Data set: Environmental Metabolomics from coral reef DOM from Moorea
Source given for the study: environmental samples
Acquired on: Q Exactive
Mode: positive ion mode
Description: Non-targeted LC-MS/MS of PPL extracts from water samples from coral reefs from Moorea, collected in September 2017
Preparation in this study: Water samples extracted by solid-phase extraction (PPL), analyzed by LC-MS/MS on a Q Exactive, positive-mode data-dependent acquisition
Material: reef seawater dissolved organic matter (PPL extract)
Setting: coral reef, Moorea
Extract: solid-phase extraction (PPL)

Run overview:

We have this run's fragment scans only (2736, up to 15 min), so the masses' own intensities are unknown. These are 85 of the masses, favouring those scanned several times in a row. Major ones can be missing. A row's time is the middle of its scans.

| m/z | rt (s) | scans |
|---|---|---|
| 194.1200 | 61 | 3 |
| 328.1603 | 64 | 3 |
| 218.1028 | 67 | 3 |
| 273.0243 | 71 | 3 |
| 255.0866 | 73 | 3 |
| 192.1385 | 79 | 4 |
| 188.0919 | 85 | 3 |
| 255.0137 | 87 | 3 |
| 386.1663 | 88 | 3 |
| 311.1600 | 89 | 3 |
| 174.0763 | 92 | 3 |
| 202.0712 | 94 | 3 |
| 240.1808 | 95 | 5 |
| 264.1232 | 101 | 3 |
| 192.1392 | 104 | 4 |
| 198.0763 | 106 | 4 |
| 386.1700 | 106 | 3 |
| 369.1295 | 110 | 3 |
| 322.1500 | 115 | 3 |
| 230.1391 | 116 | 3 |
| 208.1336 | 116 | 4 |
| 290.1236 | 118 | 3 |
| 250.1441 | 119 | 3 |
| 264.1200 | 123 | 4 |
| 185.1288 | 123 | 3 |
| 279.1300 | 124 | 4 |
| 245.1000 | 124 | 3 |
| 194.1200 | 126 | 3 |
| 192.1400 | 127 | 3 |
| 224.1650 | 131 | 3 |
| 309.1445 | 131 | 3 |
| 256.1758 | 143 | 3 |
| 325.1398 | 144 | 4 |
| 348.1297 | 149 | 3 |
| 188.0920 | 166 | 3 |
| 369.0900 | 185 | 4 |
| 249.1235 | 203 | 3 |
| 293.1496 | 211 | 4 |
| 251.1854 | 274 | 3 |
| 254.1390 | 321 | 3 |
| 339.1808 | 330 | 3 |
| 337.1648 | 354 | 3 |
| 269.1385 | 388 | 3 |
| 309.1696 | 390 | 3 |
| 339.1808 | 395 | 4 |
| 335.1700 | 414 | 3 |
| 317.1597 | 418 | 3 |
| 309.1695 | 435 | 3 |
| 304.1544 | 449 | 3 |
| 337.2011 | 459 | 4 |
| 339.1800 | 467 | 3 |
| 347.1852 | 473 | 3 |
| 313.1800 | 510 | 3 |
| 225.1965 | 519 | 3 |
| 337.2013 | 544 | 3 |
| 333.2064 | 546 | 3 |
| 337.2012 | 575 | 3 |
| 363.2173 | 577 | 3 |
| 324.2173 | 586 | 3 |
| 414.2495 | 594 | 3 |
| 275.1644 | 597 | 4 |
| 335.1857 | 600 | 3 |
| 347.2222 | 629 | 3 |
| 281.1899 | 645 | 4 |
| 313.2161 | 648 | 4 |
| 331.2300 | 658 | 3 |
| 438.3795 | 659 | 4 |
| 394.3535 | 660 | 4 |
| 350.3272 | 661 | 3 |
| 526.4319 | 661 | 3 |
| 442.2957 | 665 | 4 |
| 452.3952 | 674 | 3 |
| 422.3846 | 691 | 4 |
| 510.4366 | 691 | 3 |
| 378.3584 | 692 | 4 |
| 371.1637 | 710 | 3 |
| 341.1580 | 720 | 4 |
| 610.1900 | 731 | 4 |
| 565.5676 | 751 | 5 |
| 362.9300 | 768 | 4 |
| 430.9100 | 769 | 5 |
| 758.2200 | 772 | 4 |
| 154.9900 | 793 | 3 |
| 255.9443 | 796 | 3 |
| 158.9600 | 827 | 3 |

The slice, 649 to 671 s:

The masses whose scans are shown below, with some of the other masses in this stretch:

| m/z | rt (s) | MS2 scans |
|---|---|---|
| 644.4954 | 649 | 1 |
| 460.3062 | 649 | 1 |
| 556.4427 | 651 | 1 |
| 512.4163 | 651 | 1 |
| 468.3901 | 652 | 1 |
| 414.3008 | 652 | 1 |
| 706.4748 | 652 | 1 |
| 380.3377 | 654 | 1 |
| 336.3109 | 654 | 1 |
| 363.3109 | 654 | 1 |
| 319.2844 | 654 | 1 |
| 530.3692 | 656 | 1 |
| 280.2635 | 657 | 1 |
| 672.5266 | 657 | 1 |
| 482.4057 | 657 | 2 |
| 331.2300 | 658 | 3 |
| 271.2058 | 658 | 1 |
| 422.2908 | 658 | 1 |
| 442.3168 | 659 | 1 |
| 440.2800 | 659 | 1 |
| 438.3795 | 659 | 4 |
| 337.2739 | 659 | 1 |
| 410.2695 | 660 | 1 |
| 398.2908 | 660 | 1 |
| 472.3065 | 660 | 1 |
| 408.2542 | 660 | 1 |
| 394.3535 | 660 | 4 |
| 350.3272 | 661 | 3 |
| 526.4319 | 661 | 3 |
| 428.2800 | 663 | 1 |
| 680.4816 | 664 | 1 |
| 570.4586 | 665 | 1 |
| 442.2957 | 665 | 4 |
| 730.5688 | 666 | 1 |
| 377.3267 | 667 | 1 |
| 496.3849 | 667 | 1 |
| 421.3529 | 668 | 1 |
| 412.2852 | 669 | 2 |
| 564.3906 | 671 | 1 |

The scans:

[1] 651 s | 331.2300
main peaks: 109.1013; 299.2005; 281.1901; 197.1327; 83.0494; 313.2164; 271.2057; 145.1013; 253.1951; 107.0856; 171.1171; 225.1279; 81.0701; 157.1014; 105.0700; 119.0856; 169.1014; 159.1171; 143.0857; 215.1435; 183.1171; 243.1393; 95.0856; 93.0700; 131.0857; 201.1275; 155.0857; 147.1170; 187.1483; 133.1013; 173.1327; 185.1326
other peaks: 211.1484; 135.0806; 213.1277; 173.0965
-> Reads as calcium adduct ion (CaC18H33N3+).

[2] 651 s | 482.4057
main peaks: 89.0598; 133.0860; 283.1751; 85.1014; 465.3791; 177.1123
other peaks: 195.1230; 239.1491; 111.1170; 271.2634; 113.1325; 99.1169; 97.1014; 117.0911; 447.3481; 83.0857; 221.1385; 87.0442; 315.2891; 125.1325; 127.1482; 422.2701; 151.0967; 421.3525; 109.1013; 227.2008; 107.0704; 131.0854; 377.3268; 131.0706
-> Likely formula C25H52O7 ([M+NH4]+, ion C25H56NO7+).
Assigned peaks:
  85.1014 C6H13+
  195.1230 C8H19O5+
  239.1491 C10H23O6+
  283.1751 C12H27O7+ (C13H29N lost)
  465.3791 C25H53O7+ (NH3 lost)

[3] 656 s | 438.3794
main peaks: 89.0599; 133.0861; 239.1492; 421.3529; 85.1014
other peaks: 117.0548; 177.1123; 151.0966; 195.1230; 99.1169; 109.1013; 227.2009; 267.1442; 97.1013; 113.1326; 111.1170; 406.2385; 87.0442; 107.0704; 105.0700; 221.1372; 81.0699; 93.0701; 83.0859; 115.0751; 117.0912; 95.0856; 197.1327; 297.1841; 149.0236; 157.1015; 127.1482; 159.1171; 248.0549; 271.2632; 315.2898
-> Likely formula C23H48O6 ([M+NH4]+, ion C23H52NO6+). Likely class: Organooxygen compounds.
Assigned peaks:
  85.1014 C6H13+
  117.0548 C5H9O3+
  151.0966 C6H15O4+
  195.1230 C8H19O5+
  239.1492 C10H23O6+ (C13H29N lost)
  421.3529 C23H49O6+ (NH3 lost)

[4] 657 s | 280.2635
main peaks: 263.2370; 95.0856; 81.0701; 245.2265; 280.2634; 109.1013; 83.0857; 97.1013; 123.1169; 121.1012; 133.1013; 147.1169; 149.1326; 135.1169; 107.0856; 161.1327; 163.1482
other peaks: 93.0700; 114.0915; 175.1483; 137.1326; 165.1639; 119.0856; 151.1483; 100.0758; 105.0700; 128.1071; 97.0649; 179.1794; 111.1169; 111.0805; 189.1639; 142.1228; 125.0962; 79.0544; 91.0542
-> Ion formula C18H34NO+; adduct and structure open. Likely class: Fatty Acyls.
Assigned peaks:
  79.0544 C6H7+
  81.0701 C6H9+ (C12H25NO lost)
  83.0857 C6H11+ (C12H23NO lost)
  91.0542 C7H7+
  93.0700 C7H9+ (C11H25NO lost)
  95.0856 C7H11+ (C11H23NO lost)
  97.0649 C6H9O+ (C12H25N lost)
  97.1013 C7H13+ (C11H21NO lost)
  100.0758 C5H10NO+ (C13H24 lost)
  105.0700 C8H9+
  107.0856 C8H11+ (C10H23NO lost)
  109.1013 C8H13+ (C10H21NO lost)
  111.0805 C7H11O+ (C11H23N lost)
  111.1169 C8H15+ (C10H19NO lost)
  114.0915 C6H12NO+ (C12H22 lost)
  119.0856 C9H11+
  121.1012 C9H13+ (C9H21NO lost)
  123.1169 C9H15+ (C9H19NO lost)
  125.0962 C8H13O+ (C10H21N lost)
  128.1071 C7H14NO+ (C11H20 lost)
  133.1013 C10H13+
  135.1169 C10H15+ (C8H19NO lost)
  137.1326 C10H17+ (C8H17NO lost)
  142.1228 C8H16NO+ (C10H18 lost)
  147.1169 C11H15+
  149.1326 C11H17+ (C7H17NO lost)
  151.1483 C11H19+ (C7H15NO lost)
  163.1482 C12H19+ (C6H15NO lost)
  165.1639 C12H21+ (C6H13NO lost)
  179.1794 C13H23+ (C5H11NO lost)
  245.2265 C18H29+ (H2O + NH3 lost)
  263.2370 C18H31O+ (NH3 lost)
  280.2634 C18H34NO+ precursor

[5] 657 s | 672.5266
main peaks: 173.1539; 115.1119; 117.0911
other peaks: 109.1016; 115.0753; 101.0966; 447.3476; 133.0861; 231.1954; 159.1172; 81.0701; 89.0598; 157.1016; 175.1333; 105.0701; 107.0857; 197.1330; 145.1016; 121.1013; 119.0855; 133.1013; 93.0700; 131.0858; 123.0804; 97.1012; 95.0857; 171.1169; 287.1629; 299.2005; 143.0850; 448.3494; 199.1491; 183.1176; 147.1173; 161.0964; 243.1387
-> Likely formula C34H70O11 ([M+NH4]+, ion C34H74NO11+).
Assigned peaks:
  81.0701 C6H9+
  89.0598 C4H9O2+
  93.0700 C7H9+
  95.0857 C7H11+
  97.1012 C7H13+
  101.0966 C6H13O+
  105.0701 C8H9+
  107.0857 C8H11+
  109.1016 C8H13+
  115.0753 C6H11O2+
  115.1119 C7H15O+
  117.0911 C6H13O2+
  119.0855 C9H11+
  121.1013 C9H13+
  123.0804 C8H11O+
  133.0861 C6H13O3+
  133.1013 C10H13+
  157.1016 C12H13+
  159.1172 C12H15+
  173.1539 C10H21O2+
  175.1333 C9H19O3+
  197.1330 C15H17+
  231.1954 C13H27O3+
Ranked candidates for C34H70O11 [M+NH4]+:
  CCCCOC(C)COC(C)COC(C)COC(C)COC(C)COC(C)COC(C)COC(C)COC(C)COC(C)CO, p=15%
  CCCCOCC(C)OCC(C)OCC(C)OCC(C)OCC(C)OCC(C)OCC(C)OCC(C)OCC(C)OCC(C)O (in silico), p=12%
  something else, p=73%

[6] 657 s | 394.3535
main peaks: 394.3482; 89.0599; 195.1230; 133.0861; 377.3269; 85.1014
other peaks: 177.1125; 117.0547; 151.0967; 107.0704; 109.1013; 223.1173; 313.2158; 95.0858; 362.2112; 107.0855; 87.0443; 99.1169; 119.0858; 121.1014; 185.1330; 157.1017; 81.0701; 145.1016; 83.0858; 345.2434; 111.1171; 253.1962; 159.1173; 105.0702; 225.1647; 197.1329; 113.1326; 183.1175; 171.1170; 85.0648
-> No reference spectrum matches. Formula: undetermined. Neutral losses: NH3 to 377.3269. Low-mass fragments fit 151.0967 C6H15O4+, 133.0861 C6H13O3+, 117.0547 C5H9O3+, 107.0704 C4H11O3+, 89.0599 C4H9O2+, 85.1014 C6H13+. Commonly read as 133.0861 (polyethylene glycol unit), 89.0599 (polyethylene glycol unit), though other structures fit.

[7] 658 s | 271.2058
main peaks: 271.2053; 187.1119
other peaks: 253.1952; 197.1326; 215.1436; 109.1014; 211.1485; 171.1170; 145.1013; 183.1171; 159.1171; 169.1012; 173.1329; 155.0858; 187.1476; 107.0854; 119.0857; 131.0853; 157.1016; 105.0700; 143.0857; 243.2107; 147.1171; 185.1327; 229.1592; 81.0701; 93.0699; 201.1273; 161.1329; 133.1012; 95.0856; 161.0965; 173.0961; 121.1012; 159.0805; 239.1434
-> Ion formula C19H27O+; adduct and structure open.
Assigned peaks:
  81.0701 C6H9+ (C13H18O lost)
  93.0699 C7H9+ (C12H18O lost)
  95.0856 C7H11+ (C12H16O lost)
  105.0700 C8H9+ (C11H18O lost)
  107.0854 C8H11+ (C11H16O lost)
  109.1014 C8H13+ (C11H14O lost)
  119.0857 C9H11+ (C10H16O lost)
  121.1012 C9H13+ (C10H14O lost)
  133.1012 C10H13+ (C9H14O lost)
  143.0857 C11H11+ (C8H16O lost)
  147.1171 C11H15+ (C8H12O lost)
  155.0858 C12H11+ (C7H16O lost)
  157.1016 C12H13+ (C7H14O lost)
  159.0805 C11H11O+ (C8H16 lost)
  159.1171 C12H15+ (C7H12O lost)
  161.0965 C11H13O+ (C8H14 lost)
  161.1329 C12H17+ (C7H10O lost)
  169.1012 C13H13+ (C6H14O lost)
  171.1170 C13H15+ (C6H12O lost)
  173.0961 C12H13O+ (C7H14 lost)
  173.1329 C13H17+ (C6H10O lost)
  183.1171 C14H15+ (C5H12O lost)
  185.1327 C14H17+ (C5H10O lost)
  187.1119 C13H15O+ (C6H12 lost)
  187.1476 C14H19+ (C5H8O lost)
  197.1326 C15H17+ (C4H10O lost)
  201.1273 C14H17O+ (C5H10 lost)
  211.1485 C16H19+ (C3H8O lost)
  215.1436 C15H19O+ (C4H8 lost)
  229.1592 C16H21O+ (C3H6 lost)
  243.2107 C18H27+ (CO lost)
  253.1952 C19H25+ (H2O lost)
  271.2053 C19H27O+ precursor

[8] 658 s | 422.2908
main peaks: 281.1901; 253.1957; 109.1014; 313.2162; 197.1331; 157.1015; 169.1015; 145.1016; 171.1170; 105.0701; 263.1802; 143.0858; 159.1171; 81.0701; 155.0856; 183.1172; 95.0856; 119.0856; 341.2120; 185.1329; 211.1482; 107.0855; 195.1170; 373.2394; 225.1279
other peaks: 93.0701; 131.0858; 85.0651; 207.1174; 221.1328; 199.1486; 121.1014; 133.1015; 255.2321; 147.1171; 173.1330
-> Likely formula C24H36O5 ([M+NH4]+, ion C24H40NO5+).
Assigned peaks:
  81.0701 C6H9+
  85.0651 C5H9O+
  93.0701 C7H9+
  95.0856 C7H11+
  105.0701 C8H9+
  107.0855 C8H11+
  109.1014 C8H13+
  119.0856 C9H11+
  121.1014 C9H13+
  133.1015 C10H13+
  143.0858 C11H11+
  147.1171 C11H15+
  155.0856 C12H11+
  157.1015 C12H13+
  159.1171 C12H15+
  169.1015 C13H13+
  171.1170 C13H15+
  173.1330 C13H17+
  183.1172 C14H15+
  185.1329 C14H17+
  195.1170 C15H15+
  197.1331 C15H17+
  199.1486 C15H19+
  207.1174 C16H15+
  211.1482 C16H19+
  221.1328 C17H17+
  225.1279 C16H17O+
  255.2321 C16H31O2+ (C8H9NO3 lost)
  313.2162 C21H29O2+
  341.2120 C22H29O3+

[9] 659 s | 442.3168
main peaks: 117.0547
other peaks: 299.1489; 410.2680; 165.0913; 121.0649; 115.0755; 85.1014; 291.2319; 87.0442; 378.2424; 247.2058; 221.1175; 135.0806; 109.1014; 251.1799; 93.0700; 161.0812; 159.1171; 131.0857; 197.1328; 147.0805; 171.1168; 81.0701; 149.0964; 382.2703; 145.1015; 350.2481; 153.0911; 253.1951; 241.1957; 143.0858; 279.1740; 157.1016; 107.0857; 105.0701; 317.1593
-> Tentatively CCCCCCCCCc1ccc(OCCOCCOCCOCC(=O)OC)cc1 or a related isomer (C24H40O6, [M+NH4]+).
Assigned peaks:
  85.1014 C6H13+
  87.0442 C4H7O2+
  115.0755 C6H11O2+
  117.0547 C5H9O3+
  121.0649 C8H9O+
  165.0913 C10H13O2+
  247.2058 C17H27O+ (C7H17NO5 lost)
  291.2319 C19H31O2+ (C5H13NO4 lost)
  299.1489 C15H23O6+ (C9H21N lost)
  410.2680 C23H38O6+•
Ranked candidates for C24H40O6 [M+NH4]+:
  CCCCCCCCCc1ccc(OCCOCCOCCOCC(=O)OC)cc1, p=43%
  CCCCCCC(C)(C)c1ccc(OCCOCCOCCOCC(=O)OC)cc1 (in silico), p=4%
  something else, p=53%

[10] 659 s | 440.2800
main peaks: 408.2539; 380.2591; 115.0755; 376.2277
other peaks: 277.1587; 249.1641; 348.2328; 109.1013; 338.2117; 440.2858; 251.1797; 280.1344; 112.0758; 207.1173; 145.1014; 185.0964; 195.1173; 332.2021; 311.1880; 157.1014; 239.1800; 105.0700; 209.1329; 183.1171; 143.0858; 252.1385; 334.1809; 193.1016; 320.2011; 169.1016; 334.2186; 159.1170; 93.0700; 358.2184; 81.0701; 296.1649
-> Ion formula C27H38NO4+; adduct and structure open.
Assigned peaks:
  105.0700 C8H9+
  109.1013 C8H13+
  112.0758 C6H10NO+
  115.0755 C6H11O2+
  157.1014 C12H13+
  185.0964 C13H13O+
  195.1173 C15H15+
  207.1173 C16H15+
  239.1800 C18H23+
  249.1641 C19H21+ (C8H17NO4 lost)
  251.1797 C19H23+ (C8H15NO4 lost)
  277.1587 C20H21O+ (C7H17NO3 lost)
  280.1344 C18H18NO2+ (C9H20O2 lost)
  338.2117 C22H28NO2+ (C5H10O2 lost)
  348.2328 C24H30NO+ (C3H8O3 lost)
  376.2277 C25H30NO2+
  380.2591 C25H34NO2+ (C2H4O2 lost)
  408.2539 C26H34NO3+ (CH4O lost)

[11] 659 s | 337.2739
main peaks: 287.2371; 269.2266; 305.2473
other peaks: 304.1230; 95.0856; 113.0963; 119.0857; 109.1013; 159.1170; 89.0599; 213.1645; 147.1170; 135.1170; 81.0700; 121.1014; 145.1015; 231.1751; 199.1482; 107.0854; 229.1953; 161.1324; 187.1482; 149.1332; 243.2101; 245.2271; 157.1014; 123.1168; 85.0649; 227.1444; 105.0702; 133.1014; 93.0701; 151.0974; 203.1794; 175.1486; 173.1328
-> Ion formula C21H37O3+; adduct and structure open.
Assigned peaks:
  81.0700 C6H9+
  85.0649 C5H9O+
  93.0701 C7H9+
  95.0856 C7H11+
  105.0702 C8H9+
  107.0854 C8H11+
  109.1013 C8H13+
  113.0963 C7H13O+
  119.0857 C9H11+
  121.1014 C9H13+
  123.1168 C9H15+
  133.1014 C10H13+
  135.1170 C10H15+
  147.1170 C11H15+ (C10H22O3 lost)
  149.1332 C11H17+ (C10H20O3 lost)
  157.1014 C12H13+
  159.1170 C12H15+
  161.1324 C12H17+ (C9H20O3 lost)
  173.1328 C13H17+
  175.1486 C13H19+ (C8H18O3 lost)
  203.1794 C15H23+ (C6H14O3 lost)
  243.2101 C18H27+
  245.2271 C18H29+ (C3H8O3 lost)
  269.2266 C20H29+
  287.2371 C20H31O+
  305.2473 C20H33O2+ (CH4O lost)

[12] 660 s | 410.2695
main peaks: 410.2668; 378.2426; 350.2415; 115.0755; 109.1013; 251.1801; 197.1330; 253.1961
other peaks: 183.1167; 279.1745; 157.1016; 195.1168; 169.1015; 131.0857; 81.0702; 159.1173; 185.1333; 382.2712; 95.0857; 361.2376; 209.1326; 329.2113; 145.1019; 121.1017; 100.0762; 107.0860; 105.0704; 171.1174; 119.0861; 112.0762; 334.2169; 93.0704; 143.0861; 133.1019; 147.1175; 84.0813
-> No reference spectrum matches. Formula: undetermined. Neutral losses: CH4O to 378.2426. Low-mass fragments fit 171.1174 C13H15+, 169.1015 C13H13+, 159.1173 C12H15+, 157.1016 C12H13+, 147.1175 C11H15+, 143.0861 C11H11+, 121.1017 C9H13+, 119.0861 C9H11+, 115.0755 C6H11O2+, 112.0762 C6H10NO+, 109.1013 C8H13+, 107.0860 C8H11+, 105.0704 C8H9+, 100.0762 C5H10NO+, 95.0857 C7H11+, 93.0704 C7H9+, 84.0813 C5H10N+, 81.0702 C6H9+.

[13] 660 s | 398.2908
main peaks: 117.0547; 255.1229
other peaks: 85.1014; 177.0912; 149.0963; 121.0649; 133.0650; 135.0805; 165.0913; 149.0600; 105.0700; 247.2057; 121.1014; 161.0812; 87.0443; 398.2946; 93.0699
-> Ion formula C22H40NO5+; adduct and structure open.
Assigned peaks:
  85.1014 C6H13+
  117.0547 C5H9O3+
  121.0649 C8H9O+
  133.0650 C9H9O+
  149.0963 C10H13O+
  177.0912 C11H13O2+
  255.1229 C13H19O5+ (C9H21N lost)
  398.2946 C22H40NO5+ precursor

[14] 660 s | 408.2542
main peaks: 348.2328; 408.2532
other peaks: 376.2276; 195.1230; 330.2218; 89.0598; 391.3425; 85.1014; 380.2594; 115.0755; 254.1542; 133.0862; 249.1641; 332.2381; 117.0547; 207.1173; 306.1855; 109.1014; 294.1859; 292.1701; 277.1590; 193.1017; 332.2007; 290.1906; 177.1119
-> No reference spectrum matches. Tentative formulas, best first: C26H34NO3+, score 0.74. Assuming C26H34NO3+: fragments: 380.2594 C25H34NO2+, 376.2276 C25H30NO2+, 348.2328 C24H30NO+, 330.2218 C24H28N+, 254.1542 C17H20NO+, 249.1641 C19H21+, 115.0755 C6H11O2+, 85.1014 C6H13+. Neutral losses: CH4O to 376.2276, C2H4O2 to 348.2328.

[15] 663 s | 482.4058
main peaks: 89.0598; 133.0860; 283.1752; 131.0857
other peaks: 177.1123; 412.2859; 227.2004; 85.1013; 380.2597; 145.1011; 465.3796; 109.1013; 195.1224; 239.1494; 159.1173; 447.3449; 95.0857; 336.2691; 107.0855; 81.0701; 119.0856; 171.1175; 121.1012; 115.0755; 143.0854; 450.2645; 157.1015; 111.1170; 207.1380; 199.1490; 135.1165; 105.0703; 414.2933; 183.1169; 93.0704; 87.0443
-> Likely formula C25H52O7 ([M+NH4]+, ion C25H56NO7+).
Assigned peaks:
  85.1013 C6H13+
  109.1013 C8H13+
  159.1173 C12H15+
  195.1224 C8H19O5+
  227.2004 C14H27O2+
  239.1494 C10H23O6+
  283.1752 C12H27O7+ (C13H29N lost)
  465.3796 C25H53O7+ (NH3 lost)
Ranked candidates for C25H52O7 [M+NH4]+:
  CCCCCCCCCCCCCOCCOCCOCCOCCOCCOCCO, p=13%
  CCCCCCCCCCCC(C)OCCOCCOCCOCCOCCOCCO (in silico), p=7%
  something else, p=80%

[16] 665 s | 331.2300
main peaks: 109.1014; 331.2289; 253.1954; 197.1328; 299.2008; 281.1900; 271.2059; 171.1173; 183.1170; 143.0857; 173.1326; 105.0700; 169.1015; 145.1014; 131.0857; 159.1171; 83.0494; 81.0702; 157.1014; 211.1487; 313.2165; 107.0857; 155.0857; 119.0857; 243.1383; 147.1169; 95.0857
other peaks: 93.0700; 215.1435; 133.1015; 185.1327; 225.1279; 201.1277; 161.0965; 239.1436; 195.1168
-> Reads as calcium adduct ion (CaC18H33N3+).

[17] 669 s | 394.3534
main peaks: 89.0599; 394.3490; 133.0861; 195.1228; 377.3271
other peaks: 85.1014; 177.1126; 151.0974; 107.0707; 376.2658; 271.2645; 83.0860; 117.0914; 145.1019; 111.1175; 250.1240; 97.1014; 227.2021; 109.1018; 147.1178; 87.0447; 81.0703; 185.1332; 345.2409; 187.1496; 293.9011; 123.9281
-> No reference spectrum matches. Formula: undetermined. Neutral losses: NH3 to 377.3271. Low-mass fragments fit 133.0861 C6H13O3+, 107.0707 C4H11O3+, 89.0599 C4H9O2+, 85.1014 C6H13+. Commonly read as 133.0861 (polyethylene glycol unit), 89.0599 (polyethylene glycol unit), though other structures fit.

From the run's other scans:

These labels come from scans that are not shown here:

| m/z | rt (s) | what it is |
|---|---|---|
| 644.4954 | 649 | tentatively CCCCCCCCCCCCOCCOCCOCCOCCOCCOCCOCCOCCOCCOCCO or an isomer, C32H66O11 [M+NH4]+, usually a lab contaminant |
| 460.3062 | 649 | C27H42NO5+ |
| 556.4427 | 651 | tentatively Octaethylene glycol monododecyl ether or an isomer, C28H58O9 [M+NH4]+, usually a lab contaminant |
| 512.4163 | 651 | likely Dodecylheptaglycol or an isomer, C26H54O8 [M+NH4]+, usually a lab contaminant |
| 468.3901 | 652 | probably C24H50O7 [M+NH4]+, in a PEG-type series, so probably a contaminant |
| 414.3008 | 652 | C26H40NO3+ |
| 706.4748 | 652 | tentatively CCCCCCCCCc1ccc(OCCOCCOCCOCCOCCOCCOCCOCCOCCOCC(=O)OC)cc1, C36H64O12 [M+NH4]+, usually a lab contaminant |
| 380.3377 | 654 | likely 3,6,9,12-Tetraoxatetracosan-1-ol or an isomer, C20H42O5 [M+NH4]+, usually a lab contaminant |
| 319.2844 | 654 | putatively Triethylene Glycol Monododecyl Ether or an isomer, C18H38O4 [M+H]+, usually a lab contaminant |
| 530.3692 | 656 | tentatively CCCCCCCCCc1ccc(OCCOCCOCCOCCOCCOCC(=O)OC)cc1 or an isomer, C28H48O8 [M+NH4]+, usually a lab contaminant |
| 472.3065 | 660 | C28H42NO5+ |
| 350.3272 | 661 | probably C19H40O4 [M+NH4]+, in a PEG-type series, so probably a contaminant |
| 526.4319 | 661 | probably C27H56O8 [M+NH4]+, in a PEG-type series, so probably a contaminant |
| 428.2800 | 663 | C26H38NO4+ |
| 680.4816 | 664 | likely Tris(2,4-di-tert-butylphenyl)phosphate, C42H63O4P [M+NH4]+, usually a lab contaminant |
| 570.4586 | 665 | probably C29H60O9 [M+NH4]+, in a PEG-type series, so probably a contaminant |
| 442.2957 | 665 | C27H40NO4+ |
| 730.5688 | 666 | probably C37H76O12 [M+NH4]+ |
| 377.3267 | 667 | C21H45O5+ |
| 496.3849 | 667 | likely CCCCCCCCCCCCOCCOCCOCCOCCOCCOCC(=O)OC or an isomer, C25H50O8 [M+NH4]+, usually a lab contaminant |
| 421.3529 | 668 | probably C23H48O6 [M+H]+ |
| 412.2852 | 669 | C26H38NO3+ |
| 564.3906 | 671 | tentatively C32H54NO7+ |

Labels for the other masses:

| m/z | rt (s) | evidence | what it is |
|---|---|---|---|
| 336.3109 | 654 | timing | probably [M+NH4]+ of the molecule that gives 319.2844 (putatively Triethylene Glycol Monododecyl Ether or an isomer), usually a lab contaminant |
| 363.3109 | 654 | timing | probably [M+H]+ of the molecule that gives 380.3377 (likely 3,6,9,12-Tetraoxatetracosan-1-ol or an isomer), usually a lab contaminant |
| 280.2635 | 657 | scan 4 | C18H34NO+ |
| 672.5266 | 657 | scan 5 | probably C34H70O11 [M+NH4]+ |
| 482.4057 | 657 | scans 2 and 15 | probably C25H52O7 [M+NH4]+, in a PEG-type series, so probably a contaminant |
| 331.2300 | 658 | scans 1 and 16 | probably a calcium adduct ion |
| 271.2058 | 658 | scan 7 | C19H27O+ |
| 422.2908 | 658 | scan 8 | probably C24H36O5 [M+NH4]+ |
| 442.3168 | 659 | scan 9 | tentatively CCCCCCCCCc1ccc(OCCOCCOCCOCC(=O)OC)cc1 or an isomer, C24H40O6 [M+NH4]+, usually a lab contaminant |
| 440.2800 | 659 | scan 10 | C27H38NO4+ |
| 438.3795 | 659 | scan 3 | probably C23H48O6 [M+NH4]+, in a PEG-type series, so probably a contaminant |
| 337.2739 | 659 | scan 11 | C21H37O3+ |
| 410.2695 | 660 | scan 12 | unknown |
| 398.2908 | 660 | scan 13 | C22H40NO5+ |
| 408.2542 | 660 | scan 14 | unknown |
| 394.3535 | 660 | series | probably a PEG-type polymer or detergent, one of a series 44.026 Da apart in neutral mass |

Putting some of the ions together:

- At 654 s, 2 masses probably come from one molecule, likely 3,6,9,12-Tetraoxatetracosan-1-ol or an isomer (C20H42O5), usually a lab contaminant: 380.3377 [M+NH4]+ and 363.3109 [M+H]+.
- At 654 s, 2 masses probably come from one molecule, putatively Triethylene Glycol Monododecyl Ether or an isomer (C18H38O4), usually a lab contaminant: 319.2844 [M+H]+ and 336.3109 [M+NH4]+.